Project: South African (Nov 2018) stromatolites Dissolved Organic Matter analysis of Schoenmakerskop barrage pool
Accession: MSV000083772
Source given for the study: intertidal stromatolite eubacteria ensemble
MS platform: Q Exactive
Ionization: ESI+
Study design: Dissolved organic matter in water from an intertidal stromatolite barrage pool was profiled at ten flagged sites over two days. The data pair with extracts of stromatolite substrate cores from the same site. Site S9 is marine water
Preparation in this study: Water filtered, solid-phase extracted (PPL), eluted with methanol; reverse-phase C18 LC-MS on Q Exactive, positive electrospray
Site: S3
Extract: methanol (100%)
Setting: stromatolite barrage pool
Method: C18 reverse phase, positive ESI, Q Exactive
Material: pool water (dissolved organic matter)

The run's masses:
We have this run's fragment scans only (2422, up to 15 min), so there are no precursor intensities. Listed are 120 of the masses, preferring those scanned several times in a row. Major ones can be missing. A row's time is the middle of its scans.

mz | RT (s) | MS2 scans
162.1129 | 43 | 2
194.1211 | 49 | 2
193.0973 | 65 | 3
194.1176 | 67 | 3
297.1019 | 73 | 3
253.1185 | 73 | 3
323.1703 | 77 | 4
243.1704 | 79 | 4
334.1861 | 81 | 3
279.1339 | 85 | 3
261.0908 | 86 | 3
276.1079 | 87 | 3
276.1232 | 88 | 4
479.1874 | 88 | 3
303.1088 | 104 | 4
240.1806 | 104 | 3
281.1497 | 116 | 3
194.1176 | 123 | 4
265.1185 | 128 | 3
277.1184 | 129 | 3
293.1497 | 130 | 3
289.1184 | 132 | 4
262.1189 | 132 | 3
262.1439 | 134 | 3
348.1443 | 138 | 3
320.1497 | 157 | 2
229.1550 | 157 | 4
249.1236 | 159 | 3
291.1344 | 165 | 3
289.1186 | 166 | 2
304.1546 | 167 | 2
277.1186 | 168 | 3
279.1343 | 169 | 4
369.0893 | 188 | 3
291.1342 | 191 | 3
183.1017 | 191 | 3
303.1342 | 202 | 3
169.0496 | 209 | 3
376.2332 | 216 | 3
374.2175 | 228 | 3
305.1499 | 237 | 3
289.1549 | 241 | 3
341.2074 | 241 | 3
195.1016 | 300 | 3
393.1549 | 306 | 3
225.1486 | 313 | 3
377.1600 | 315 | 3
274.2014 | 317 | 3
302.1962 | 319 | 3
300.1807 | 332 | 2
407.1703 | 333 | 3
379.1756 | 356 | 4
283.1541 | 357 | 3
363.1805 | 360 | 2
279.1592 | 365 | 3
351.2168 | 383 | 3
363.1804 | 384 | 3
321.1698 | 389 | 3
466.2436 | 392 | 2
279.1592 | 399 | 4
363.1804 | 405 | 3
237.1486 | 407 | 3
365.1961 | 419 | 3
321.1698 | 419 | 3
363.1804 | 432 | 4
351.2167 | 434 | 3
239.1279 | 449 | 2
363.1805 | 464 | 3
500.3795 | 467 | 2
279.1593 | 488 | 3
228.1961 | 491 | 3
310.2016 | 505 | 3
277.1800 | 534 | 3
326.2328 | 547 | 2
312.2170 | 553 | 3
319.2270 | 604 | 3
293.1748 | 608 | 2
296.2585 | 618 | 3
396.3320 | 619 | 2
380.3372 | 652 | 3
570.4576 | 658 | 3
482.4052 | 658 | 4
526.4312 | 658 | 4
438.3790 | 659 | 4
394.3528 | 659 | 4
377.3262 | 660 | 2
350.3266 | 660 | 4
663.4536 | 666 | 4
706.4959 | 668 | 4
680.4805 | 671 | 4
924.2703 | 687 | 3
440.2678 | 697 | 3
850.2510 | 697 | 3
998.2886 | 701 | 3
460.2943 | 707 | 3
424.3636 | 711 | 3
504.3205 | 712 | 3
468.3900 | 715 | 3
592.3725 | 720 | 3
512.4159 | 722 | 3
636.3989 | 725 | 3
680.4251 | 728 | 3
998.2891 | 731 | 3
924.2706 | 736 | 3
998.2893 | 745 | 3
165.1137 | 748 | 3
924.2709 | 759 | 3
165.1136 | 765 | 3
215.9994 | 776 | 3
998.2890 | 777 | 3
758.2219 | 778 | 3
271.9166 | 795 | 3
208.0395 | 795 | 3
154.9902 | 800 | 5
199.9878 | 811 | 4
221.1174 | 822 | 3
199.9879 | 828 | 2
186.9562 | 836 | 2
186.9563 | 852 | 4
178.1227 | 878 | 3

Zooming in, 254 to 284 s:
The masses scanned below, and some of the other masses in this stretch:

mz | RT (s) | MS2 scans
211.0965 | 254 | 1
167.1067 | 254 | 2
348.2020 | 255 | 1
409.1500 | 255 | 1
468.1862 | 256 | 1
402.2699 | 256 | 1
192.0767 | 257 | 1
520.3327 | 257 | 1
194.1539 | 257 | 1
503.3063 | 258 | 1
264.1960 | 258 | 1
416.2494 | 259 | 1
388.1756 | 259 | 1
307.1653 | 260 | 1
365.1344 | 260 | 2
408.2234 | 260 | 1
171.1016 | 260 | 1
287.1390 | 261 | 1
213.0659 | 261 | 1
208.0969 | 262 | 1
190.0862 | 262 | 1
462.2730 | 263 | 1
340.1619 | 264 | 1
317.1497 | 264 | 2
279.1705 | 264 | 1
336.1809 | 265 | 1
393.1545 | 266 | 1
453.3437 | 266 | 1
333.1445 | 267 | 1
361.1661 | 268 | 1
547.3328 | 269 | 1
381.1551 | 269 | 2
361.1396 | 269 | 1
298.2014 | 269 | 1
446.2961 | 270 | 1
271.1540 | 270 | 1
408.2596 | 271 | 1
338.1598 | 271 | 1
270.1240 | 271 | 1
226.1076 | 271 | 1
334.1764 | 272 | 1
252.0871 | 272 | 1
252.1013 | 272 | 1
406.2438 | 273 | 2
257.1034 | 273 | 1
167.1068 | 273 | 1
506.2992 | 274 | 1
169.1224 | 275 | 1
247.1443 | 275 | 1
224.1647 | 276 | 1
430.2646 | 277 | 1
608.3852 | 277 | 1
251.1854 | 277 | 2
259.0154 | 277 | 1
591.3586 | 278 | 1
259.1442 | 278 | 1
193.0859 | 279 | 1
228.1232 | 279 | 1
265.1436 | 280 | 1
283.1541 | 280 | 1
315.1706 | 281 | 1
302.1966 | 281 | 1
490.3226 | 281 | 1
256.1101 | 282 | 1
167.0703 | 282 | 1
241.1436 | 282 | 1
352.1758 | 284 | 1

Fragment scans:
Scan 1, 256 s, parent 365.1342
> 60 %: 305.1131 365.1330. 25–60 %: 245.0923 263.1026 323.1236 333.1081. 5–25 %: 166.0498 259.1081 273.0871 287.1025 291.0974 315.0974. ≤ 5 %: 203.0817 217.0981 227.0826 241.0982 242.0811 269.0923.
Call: Likely formula C17H20N2O7 ([M+H]+, ion C17H21N2O7+). Estimated probability 0.86.
Assigned peaks: 166.0498: C8H8NO3+ | 203.0817: C11H11N2O2+ | 245.0923: C13H13N2O3+ | 259.1081: C14H15N2O3+ | 263.1026: C13H15N2O4+ | 273.0871: C14H13N2O4+ (loss of C3H8O3) | 287.1025: C15H15N2O4+ (loss of C2H6O3) | 291.0974: C14H15N2O5+ (loss of C3H6O2) | 305.1131: C15H17N2O5+ (loss of C2H4O2) | 315.0974: C16H15N2O5+ | 323.1236: C15H19N2O6+ (loss of C2H2O) | 333.1081: C16H17N2O6+ (loss of CH4O) | 365.1330: precursor

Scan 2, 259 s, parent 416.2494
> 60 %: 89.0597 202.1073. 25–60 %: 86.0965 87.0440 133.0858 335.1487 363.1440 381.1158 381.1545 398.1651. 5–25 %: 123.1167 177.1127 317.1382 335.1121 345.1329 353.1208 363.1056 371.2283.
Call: Tentative composition C17H38NO10+. A better scan would help confirm this. Estimated probability 0.72.
Assigned peaks: 87.0440: C4H7O2+ | 89.0597: C4H9O2+ | 123.1167: C9H15+ | 133.0858: C6H13O3+ | 177.1127: C8H17O4+ | 202.1073: C9H16NO4+ | 371.2283: C16H35O9+ (loss of CH3NO)

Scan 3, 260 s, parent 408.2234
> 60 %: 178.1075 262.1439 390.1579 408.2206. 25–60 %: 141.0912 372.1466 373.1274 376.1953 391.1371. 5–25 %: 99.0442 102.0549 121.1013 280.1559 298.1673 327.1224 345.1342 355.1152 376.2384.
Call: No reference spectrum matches. Formula: undetermined. Fragments with one fitting formula: 141.0912 C8H13O2+, 102.0549 C4H8NO2+, 99.0442 C5H7O2+.

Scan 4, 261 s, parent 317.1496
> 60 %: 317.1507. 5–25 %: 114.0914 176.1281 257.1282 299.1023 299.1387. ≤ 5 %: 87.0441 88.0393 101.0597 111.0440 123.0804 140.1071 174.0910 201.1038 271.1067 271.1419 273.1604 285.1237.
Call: Ion formula C17H21N2O4+; adduct and structure open. Estimated probability 0.95.
Assigned peaks: 87.0441: C4H7O2+ | 88.0393: C3H6NO2+ | 101.0597: C5H9O2+ | 111.0440: C6H7O2+ | 114.0914: C6H12NO+ | 123.0804: C8H11O+ | 140.1071: C8H14NO+ | 174.0910: C11H12NO+ | 257.1282: C15H17N2O2+ (loss of C2H4O2) | 271.1067: C15H15N2O3+ (loss of C2H6O) | 273.1604: C16H21N2O2+ (loss of CO2) | 285.1237: C16H17N2O3+ (loss of CH4O) | 299.1387: C17H19N2O3+ (loss of H2O) | 317.1507: precursor

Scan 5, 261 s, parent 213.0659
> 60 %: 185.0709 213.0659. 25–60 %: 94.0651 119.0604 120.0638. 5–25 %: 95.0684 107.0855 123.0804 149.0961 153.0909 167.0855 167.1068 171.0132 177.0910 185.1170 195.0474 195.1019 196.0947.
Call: Likely formula C12H8N2O2 ([M+H]+, ion C12H9N2O2+).

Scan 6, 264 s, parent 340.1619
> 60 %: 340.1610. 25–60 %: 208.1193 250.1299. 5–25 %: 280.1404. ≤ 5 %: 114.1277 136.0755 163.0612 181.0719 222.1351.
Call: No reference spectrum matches. Formula: undetermined. Neutral losses: C2H4O2 to 280.1404, C5H8O4 to 208.1193.

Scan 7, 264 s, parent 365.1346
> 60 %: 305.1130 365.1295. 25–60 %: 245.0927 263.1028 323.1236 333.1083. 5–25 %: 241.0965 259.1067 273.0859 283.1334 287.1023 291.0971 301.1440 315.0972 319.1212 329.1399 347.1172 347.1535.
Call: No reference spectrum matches. Formula: undetermined. Neutral losses: CH4O to 333.1083, C2H2O to 323.1236, C2H4O2 to 305.1130.

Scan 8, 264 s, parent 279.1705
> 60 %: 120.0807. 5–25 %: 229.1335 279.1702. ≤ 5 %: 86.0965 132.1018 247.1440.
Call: [M+H]+ of C15H22N2O3; a weak lead is H-Phe-Leu-OH, CC(C)CC(NC(=O)C(N)Cc1ccccc1)C(=O)O or something close to it. Estimated probability 0.53. Likely class: Carboxylic acids and derivatives.
Assigned peaks: 120.0807: C8H10N+ | 229.1335: C14H17N2O+ | 279.1702: precursor

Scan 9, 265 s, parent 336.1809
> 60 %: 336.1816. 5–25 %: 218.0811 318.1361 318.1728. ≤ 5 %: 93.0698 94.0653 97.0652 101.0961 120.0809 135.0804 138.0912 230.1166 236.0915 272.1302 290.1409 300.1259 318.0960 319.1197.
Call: Likely Senecionine, CC=C1CC(C)C(C)(O)C(=O)OCC2=CCN3CCC(OC1=O)C23 or a close isomer (C18H25NO5, [M+H]+). Estimated probability 0.73.
Assigned peaks: 93.0698: C7H9+ | 94.0653: C6H8N+ | 97.0652: C6H9O+ | 101.0961: C6H13O+ | 120.0809: C8H10N+ | 135.0804: C9H11O+ | 138.0912: C8H12NO+ | 218.0811: C12H12NO3+ | 230.1166: C14H16NO2+ | 236.0915: C12H14NO4+ | 336.1816: precursor
Possible structures for C18H25NO5 [M+H]+ (probability): 31% Senecionine, CC=C1CC(C)C(C)(O)C(=O)OCC2=CCN3CCC(OC1=O)C23 | 6% CC1=CC(=O)OC2CCC3CC=C(COC(=O)C(C)(O)C(C)C1)N32 | 63% not listed

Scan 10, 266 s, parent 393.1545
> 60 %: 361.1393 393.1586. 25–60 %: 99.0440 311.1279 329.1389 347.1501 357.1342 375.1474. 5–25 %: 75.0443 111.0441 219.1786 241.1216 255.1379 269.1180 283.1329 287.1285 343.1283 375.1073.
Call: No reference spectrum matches. Formula: undetermined. Neutral losses: 2 H2O to 357.1342, CH2O2 + H2O to 329.1389. Fragments with one fitting formula: 111.0441 C6H7O2+, 99.0440 C5H7O2+, 75.0443 C3H7O2+.

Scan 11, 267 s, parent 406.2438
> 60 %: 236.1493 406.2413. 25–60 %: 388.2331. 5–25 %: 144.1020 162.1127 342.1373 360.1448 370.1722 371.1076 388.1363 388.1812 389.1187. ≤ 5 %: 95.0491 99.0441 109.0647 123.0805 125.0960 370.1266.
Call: Tentative composition C19H36NO8+. Estimated probability 0.55.
Assigned peaks: 95.0491: C6H7O+ | 99.0441: C5H7O2+ | 109.0647: C7H9O+ | 123.0805: C8H11O+ | 125.0960: C8H13O+ | 144.1020: C7H14NO2+ | 162.1127: C7H16NO3+ | 236.1493: C10H22NO5+ | 388.2331: C19H34NO7+ (loss of H2O) | 406.2413: precursor

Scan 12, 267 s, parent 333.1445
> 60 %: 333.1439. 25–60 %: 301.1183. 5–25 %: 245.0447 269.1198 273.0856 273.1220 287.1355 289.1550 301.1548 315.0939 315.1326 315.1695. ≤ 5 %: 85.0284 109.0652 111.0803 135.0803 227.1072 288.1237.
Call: Tentative composition C17H21N2O5+. Estimated probability 0.59.
Assigned peaks: 85.0284: C4H5O2+ | 109.0652: C7H9O+ | 111.0803: C7H11O+ | 135.0803: C9H11O+ | 227.1072: C15H15O2+ | 245.0447: C13H9O5+ (loss of C4H12N2) | 288.1237: C16H18NO4+ (loss of CH3NO) | 289.1550: C16H21N2O3+ (loss of CO2) | 301.1183: C16H17N2O4+ (loss of CH4O) | 333.1439: precursor

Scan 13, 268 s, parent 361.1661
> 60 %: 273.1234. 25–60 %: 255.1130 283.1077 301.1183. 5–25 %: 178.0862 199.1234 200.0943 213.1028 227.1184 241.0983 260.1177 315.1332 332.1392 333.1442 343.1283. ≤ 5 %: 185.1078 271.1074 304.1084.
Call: Likely metal adduct ion. Estimated probability 0.56.

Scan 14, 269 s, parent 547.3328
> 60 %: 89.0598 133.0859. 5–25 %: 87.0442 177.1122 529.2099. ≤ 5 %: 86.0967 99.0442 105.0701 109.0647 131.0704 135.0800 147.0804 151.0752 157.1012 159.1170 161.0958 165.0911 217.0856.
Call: [M+H]+ of C24H50O13, probably dodecaethylene glycol, OCCOCCOCCOCCOCCOCCOCCOCCOCCOCCOCCOCCO. Estimated probability 0.80. Likely class: Organooxygen compounds.
Assigned peaks: 87.0442: C4H7O2+ | 89.0598: C4H9O2+ | 109.0647: C7H9O+ | 133.0859: C6H13O3+ | 147.0804: C10H11O+ | 161.0958: C11H13O+ | 177.1122: C8H17O4+
Possible structures for C24H50O13 [M+H]+ (probability): 80% dodecaethylene glycol, OCCOCCOCCOCCOCCOCCOCCOCCOCCOCCOCCOCCO | 20% not listed

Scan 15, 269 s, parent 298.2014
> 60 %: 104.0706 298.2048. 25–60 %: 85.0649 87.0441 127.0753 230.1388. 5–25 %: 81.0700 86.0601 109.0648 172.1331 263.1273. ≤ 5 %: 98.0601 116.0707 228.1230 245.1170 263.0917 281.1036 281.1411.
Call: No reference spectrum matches. Formula candidates: C16H28NO4+ 0.80. Assuming C16H28NO4+: fragments: 230.1388 C11H20NO4+, 228.1230 C11H18NO4+, 172.1331 C9H18NO2+, 127.0753 C7H11O2+, 116.0707 C5H10NO2+, 109.0648 C7H9O+, 104.0706 C4H10NO2+, 87.0441 C4H7O2+, 86.0601 C4H8NO+, 85.0649 C5H9O+, 81.0700 C6H9+. Neutral losses: C5H8 to 230.1388.

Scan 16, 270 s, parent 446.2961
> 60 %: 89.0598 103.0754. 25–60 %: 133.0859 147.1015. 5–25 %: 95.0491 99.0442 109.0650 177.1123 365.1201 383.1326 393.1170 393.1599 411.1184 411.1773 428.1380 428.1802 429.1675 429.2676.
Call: Likely formula C19H40O10 ([M+NH4]+, ion C19H44NO10+). A better scan would help confirm this. Estimated probability 0.89.
Assigned peaks: 89.0598: C4H9O2+ | 95.0491: C6H7O+ | 99.0442: C5H7O2+ | 103.0754: C5H11O2+ | 109.0650: C7H9O+ | 133.0859: C6H13O3+ | 147.1015: C7H15O3+ | 177.1123: C8H17O4+
Possible structures for C19H40O10 [M+NH4]+ (probability): 36% nonaethylene glycol monomethyl ether, COCCOCCOCCOCCOCCOCCOCCOCCOCCO | 64% not listed

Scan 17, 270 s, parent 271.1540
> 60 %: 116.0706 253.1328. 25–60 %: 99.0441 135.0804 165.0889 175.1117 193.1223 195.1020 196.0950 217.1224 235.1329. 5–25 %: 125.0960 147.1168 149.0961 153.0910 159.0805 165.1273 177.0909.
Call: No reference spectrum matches. Formula: undetermined. Neutral losses: 2 H2O to 235.1329, 3 H2O to 217.1224, C6H10O4 to 125.0960. Fragments with one fitting formula: 165.1273 C11H17O+, 153.0910 C9H13O2+, 149.0961 C10H13O+, 147.1168 C11H15+, 135.0804 C9H11O+, 125.0960 C8H13O+, 99.0441 C5H7O2+.

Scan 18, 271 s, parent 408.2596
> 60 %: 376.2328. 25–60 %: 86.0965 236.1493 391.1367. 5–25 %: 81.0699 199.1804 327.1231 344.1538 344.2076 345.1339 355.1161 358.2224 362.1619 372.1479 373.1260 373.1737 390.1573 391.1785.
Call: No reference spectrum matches. Formula candidates: C19H38NO8+ 0.30. Neutral losses: CH4O to 376.2328. Fragments with one fitting formula: 86.0965 C5H12N+, 81.0699 C6H9+. Often a marker: 86.0965 (leucine or isoleucine immonium); isomers are possible.

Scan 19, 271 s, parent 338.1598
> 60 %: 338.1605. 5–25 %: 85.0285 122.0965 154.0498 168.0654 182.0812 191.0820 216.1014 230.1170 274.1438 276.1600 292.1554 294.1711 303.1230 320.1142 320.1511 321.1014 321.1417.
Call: Likely formula C17H23NO6 ([M+H]+, ion C17H24NO6+). Estimated probability 0.76.
Assigned peaks: 85.0285: C4H5O2+ | 122.0965: C8H12N+ | 154.0498: C7H8NO3+ | 168.0654: C8H10NO3+ | 182.0812: C9H12NO3+ | 216.1014: C13H14NO2+ | 230.1170: C14H16NO2+ | 274.1438: C16H20NO3+ (loss of CH2O2 + H2O) | 276.1600: C16H22NO3+ (loss of CH2O3) | 303.1230: C17H19O5+ (loss of H2O + NH3) | 338.1605: precursor

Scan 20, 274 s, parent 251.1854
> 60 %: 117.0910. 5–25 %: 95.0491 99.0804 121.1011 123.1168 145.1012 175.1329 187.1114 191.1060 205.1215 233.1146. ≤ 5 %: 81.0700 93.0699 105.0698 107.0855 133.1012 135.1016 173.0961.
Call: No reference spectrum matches. Formula candidates: C12H27O5+ 0.46. Fragments with one fitting formula: 117.0910 C6H13O2+.

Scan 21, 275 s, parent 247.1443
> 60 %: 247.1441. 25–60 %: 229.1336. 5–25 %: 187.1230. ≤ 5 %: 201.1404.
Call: Ion formula C14H19N2O2+; adduct and structure open. Estimated probability 1.00.
Assigned peaks: 187.1230: C12H15N2+ (loss of C2H4O2) | 229.1336: C14H17N2O+ (loss of H2O) | 247.1441: precursor

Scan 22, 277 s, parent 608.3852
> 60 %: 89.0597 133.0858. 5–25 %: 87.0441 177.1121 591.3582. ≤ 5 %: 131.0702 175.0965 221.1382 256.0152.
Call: Tentative: HO-PEG13-OH (C26H54O14, [M+NH4]+), OCCOCCOCCOCCOCCOCCOCCOCCOCCOCCOCCOCCOCCO, or a close isomer.
Assigned peaks: 87.0441: C4H7O2+ | 89.0597: C4H9O2+ | 133.0858: C6H13O3+ | 177.1121: C8H17O4+ | 221.1382: C10H21O5+

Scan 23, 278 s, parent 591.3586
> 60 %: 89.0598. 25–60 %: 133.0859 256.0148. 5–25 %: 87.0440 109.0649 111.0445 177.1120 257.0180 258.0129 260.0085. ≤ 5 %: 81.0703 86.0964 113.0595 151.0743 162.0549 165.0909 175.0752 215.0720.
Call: Elutes with scan 22, and together they fit one molecule, C26H54O14, as [M+NH4]+ there and [M+H]+ here. [M+H]+ of C26H54O14; best candidate, uncertain: HO-PEG13-OH, OCCOCCOCCOCCOCCOCCOCCOCCOCCOCCOCCOCCOCCO. Estimated probability 0.57.
Assigned peaks: 81.0703: C6H9+ | 87.0440: C4H7O2+ | 89.0598: C4H9O2+ | 109.0649: C7H9O+ | 111.0445: C6H7O2+ | 113.0595: C6H9O2+ | 133.0859: C6H13O3+ | 165.0909: C10H13O2+ | 175.0752: C11H11O2+ | 177.1120: C8H17O4+
Possible structures for C26H54O14 [M+H]+ (probability): 57% HO-PEG13-OH, OCCOCCOCCOCCOCCOCCOCCOCCOCCOCCOCCOCCOCCO | 43% not listed

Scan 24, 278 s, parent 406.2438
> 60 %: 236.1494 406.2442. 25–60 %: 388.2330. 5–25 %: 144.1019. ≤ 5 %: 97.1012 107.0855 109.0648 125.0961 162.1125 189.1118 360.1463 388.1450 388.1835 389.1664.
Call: Likely formula C19H35NO8 ([M+H]+, ion C19H36NO8+). Estimated probability 0.95.
Assigned peaks: 97.1012: C7H13+ | 125.0961: C8H13O+ | 144.1019: C7H14NO2+ | 236.1494: C10H22NO5+ | 388.2330: C19H34NO7+ (loss of H2O) | 406.2442: precursor

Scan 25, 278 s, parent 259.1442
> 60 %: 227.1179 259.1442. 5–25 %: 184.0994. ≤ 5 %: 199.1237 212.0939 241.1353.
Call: Likely formula C15H18N2O2 ([M+H]+, ion C15H19N2O2+). Estimated probability 0.86.
Assigned peaks: 199.1237: C13H15N2+ (loss of C2H4O2) | 227.1179: C14H15N2O+ (loss of CH4O) | 259.1442: precursor

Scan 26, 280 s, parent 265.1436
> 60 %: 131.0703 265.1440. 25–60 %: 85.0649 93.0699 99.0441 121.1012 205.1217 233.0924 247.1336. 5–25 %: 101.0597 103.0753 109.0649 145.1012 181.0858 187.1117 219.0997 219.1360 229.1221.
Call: Ion formula C15H21O4+; adduct and structure open. Estimated probability 1.00.
Assigned peaks: 85.0649: C5H9O+ | 93.0699: C7H9+ | 99.0441: C5H7O2+ | 101.0597: C5H9O2+ | 103.0753: C5H11O2+ | 109.0649: C7H9O+ | 131.0703: C6H11O3+ | 145.1012: C11H13+ | 181.0858: C10H13O3+ (loss of C5H8O) | 187.1117: C13H15O+ (loss of C2H6O3) | 205.1217: C13H17O2+ (loss of C2H4O2) | 229.1221: C15H17O2+ (loss of 2 H2O) | 247.1336: C15H19O3+ (loss of H2O) | 265.1440: precursor

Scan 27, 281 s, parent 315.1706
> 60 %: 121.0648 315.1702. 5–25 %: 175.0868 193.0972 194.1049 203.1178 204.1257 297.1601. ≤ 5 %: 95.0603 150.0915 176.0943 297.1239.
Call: Likely formula C18H22N2O3 ([M+H]+, ion C18H23N2O3+). Estimated probability 0.77.
Assigned peaks: 121.0648: C8H9O+ | 175.0868: C10H11N2O+ | 193.0972: C10H13N2O2+ | 194.1049: C10H14N2O2+• | 203.1178: C12H15N2O+ | 204.1257: C12H16N2O+• | 297.1601: C18H21N2O2+ (loss of H2O) | 315.1702: precursor

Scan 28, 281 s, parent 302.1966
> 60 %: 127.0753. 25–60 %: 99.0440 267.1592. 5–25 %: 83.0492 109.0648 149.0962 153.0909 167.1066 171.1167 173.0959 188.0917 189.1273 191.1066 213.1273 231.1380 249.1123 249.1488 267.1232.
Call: Likely formula C15H24O5 ([M+NH4]+, ion C15H28NO5+). Estimated probability 0.97.
Assigned peaks: 83.0492: C5H7O+ | 99.0440: C5H7O2+ | 109.0648: C7H9O+ | 127.0753: C7H11O2+ | 149.0962: C10H13O+ | 153.0909: C9H13O2+ | 167.1066: C10H15O2+ | 171.1167: C13H15+ | 173.0959: C12H13O+ | 188.0917: C8H14NO4+ | 189.1273: C13H17O+ | 191.1066: C12H15O2+ | 213.1273: C15H17O+ | 231.1380: C15H19O2+ | 249.1488: C15H21O3+ (loss of 2 H2O + NH3) | 267.1592: C15H23O4+ (loss of H2O + NH3)
Possible structures for C15H24O5 [M+NH4]+ (probability): 15% 14-hydroxypentadecane-2,5,8,11-tetrone, CC(=O)CCC(=O)CCC(=O)CCC(=O)CCC(C)O | 85% not listed

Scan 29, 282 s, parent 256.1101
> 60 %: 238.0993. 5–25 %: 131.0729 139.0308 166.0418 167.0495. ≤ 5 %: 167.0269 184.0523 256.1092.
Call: [M+H]+ of C13H18ClNO2: Radafaxine, CC1NC(C)(C)COC1(O)c1cccc(Cl)c1, or an isomer much like it. Estimated probability 0.96.
Assigned peaks: 139.0308: C8H8Cl+ | 166.0418: C9H9ClN+ (loss of C4H10O2) | 167.0495: C9H10ClN+• | 184.0523: C9H11ClNO+ (loss of C4H8O) | 238.0993: C13H17ClNO+ (loss of H2O) | 256.1092: precursor
Possible structures for C13H18ClNO2 [M+H]+ (probability): 10% Radafaxine, CC1NC(C)(C)COC1(O)c1cccc(Cl)c1 | 3% hydroxybupropion, CC(NC(C)(C)CO)C(=O)c1cccc(Cl)c1 | 87% not listed

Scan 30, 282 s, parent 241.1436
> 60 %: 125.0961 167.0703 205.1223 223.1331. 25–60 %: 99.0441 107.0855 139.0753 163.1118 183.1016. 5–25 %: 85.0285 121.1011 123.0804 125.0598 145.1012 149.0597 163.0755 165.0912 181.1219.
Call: Likely formula C13H20O4 ([M+H]+, ion C13H21O4+). Estimated probability 0.81.
Assigned peaks: 85.0285: C4H5O2+ | 99.0441: C5H7O2+ | 107.0855: C8H11+ | 123.0804: C8H11O+ | 125.0598: C7H9O2+ | 125.0961: C8H13O+ | 139.0753: C8H11O2+ | 145.1012: C11H13+ | 163.0755: C10H11O2+ | 163.1118: C11H15O+ (loss of C2H6O3) | 165.0912: C10H13O2+ (loss of C3H8O2) | 167.0703: C9H11O3+ (loss of C4H10O) | 181.1219: C11H17O2+ (loss of C2H4O2) | 183.1016: C10H15O3+ (loss of C3H6O) | 205.1223: C13H17O2+ (loss of 2 H2O) | 223.1331: C13H19O3+ (loss of H2O)

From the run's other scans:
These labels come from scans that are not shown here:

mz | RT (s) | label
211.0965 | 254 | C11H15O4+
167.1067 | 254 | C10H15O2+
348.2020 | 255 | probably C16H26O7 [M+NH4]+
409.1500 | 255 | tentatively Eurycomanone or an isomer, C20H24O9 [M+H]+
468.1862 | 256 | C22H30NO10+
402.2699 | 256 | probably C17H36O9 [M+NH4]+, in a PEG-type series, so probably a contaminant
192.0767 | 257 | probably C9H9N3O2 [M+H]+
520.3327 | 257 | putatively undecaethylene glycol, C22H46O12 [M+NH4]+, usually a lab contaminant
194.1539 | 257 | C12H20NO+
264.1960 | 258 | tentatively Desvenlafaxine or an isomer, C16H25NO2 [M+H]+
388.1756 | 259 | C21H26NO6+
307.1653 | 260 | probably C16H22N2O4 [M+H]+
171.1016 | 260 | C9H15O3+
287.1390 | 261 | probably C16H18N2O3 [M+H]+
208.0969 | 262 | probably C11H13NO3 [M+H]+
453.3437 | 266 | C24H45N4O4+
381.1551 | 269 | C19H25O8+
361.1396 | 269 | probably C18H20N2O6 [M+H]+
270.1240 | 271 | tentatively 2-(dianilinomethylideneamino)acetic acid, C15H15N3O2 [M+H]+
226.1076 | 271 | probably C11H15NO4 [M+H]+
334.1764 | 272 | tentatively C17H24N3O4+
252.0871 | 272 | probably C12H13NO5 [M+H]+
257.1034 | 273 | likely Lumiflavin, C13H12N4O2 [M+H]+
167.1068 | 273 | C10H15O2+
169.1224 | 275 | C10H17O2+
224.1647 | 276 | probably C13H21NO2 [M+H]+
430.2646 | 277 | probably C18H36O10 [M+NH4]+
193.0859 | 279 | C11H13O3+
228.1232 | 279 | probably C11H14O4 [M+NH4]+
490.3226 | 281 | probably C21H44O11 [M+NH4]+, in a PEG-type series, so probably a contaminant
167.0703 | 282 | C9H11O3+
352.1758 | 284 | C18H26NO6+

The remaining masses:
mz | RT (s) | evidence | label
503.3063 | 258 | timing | probably [M+H]+ of the molecule that gives 520.3327 (putatively undecaethylene glycol), usually a lab contaminant
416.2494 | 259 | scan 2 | tentatively C17H38NO10+
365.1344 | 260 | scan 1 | probably C17H20N2O7 [M+H]+
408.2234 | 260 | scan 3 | unlabelled
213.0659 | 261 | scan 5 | probably C12H8N2O2 [M+H]+
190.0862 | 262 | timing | probably [M+H-H2O]+ of the molecule that gives 208.0969 (C11H13NO3)
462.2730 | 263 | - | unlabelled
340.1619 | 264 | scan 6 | unlabelled
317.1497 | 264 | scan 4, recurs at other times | C17H21N2O4+ (perhaps background, or a peak's tail)
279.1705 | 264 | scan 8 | tentatively H-Phe-Leu-OH or an isomer, C15H22N2O3 [M+H]+
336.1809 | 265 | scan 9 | likely Senecionine or an isomer, C18H25NO5 [M+H]+
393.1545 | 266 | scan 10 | unlabelled
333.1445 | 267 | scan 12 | tentatively C17H21N2O5+
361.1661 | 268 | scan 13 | probably a metal adduct ion
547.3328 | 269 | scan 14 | likely dodecaethylene glycol, C24H50O13 [M+H]+, usually a lab contaminant
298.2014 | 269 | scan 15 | unlabelled
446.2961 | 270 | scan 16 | probably C19H40O10 [M+NH4]+, in a PEG-type series, so probably a contaminant
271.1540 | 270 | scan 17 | unlabelled
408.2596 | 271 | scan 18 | unlabelled
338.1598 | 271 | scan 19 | probably C17H23NO6 [M+H]+
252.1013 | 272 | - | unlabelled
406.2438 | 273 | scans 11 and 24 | probably C19H35NO8 [M+H]+
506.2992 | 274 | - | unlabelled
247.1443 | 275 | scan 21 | C14H19N2O2+
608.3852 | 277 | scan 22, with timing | probably [M+NH4]+ of the molecule that gives 591.3586 (tentatively HO-PEG13-OH), usually a lab contaminant
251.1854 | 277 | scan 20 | unlabelled
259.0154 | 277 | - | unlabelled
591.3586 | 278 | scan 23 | tentatively HO-PEG13-OH, C26H54O14 [M+H]+, usually a lab contaminant
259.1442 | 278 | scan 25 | probably C15H18N2O2 [M+H]+
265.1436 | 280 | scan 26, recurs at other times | C15H21O4+ (perhaps background, or a peak's tail)
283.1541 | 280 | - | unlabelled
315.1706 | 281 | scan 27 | probably C18H22N2O3 [M+H]+
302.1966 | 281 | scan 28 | probably C15H24O5 [M+NH4]+
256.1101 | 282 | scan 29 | Radafaxine or an isomer, C13H18ClNO2 [M+H]+
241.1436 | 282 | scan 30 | probably C13H20O4 [M+H]+

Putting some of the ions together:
- At 257 s, 2 masses probably come from one molecule, putatively undecaethylene glycol (C22H46O12), usually a lab contaminant: 520.3327 [M+NH4]+ and 503.3063 [M+H]+.
- At 262 s, 2 masses probably come from one molecule, C11H13NO3: 208.0969 [M+H]+ and 190.0862 [M+H-H2O]+.
- At 278 s, 2 masses probably come from one molecule, tentatively HO-PEG13-OH (C26H54O14), usually a lab contaminant: 591.3586 [M+H]+ and 608.3852 [M+NH4]+.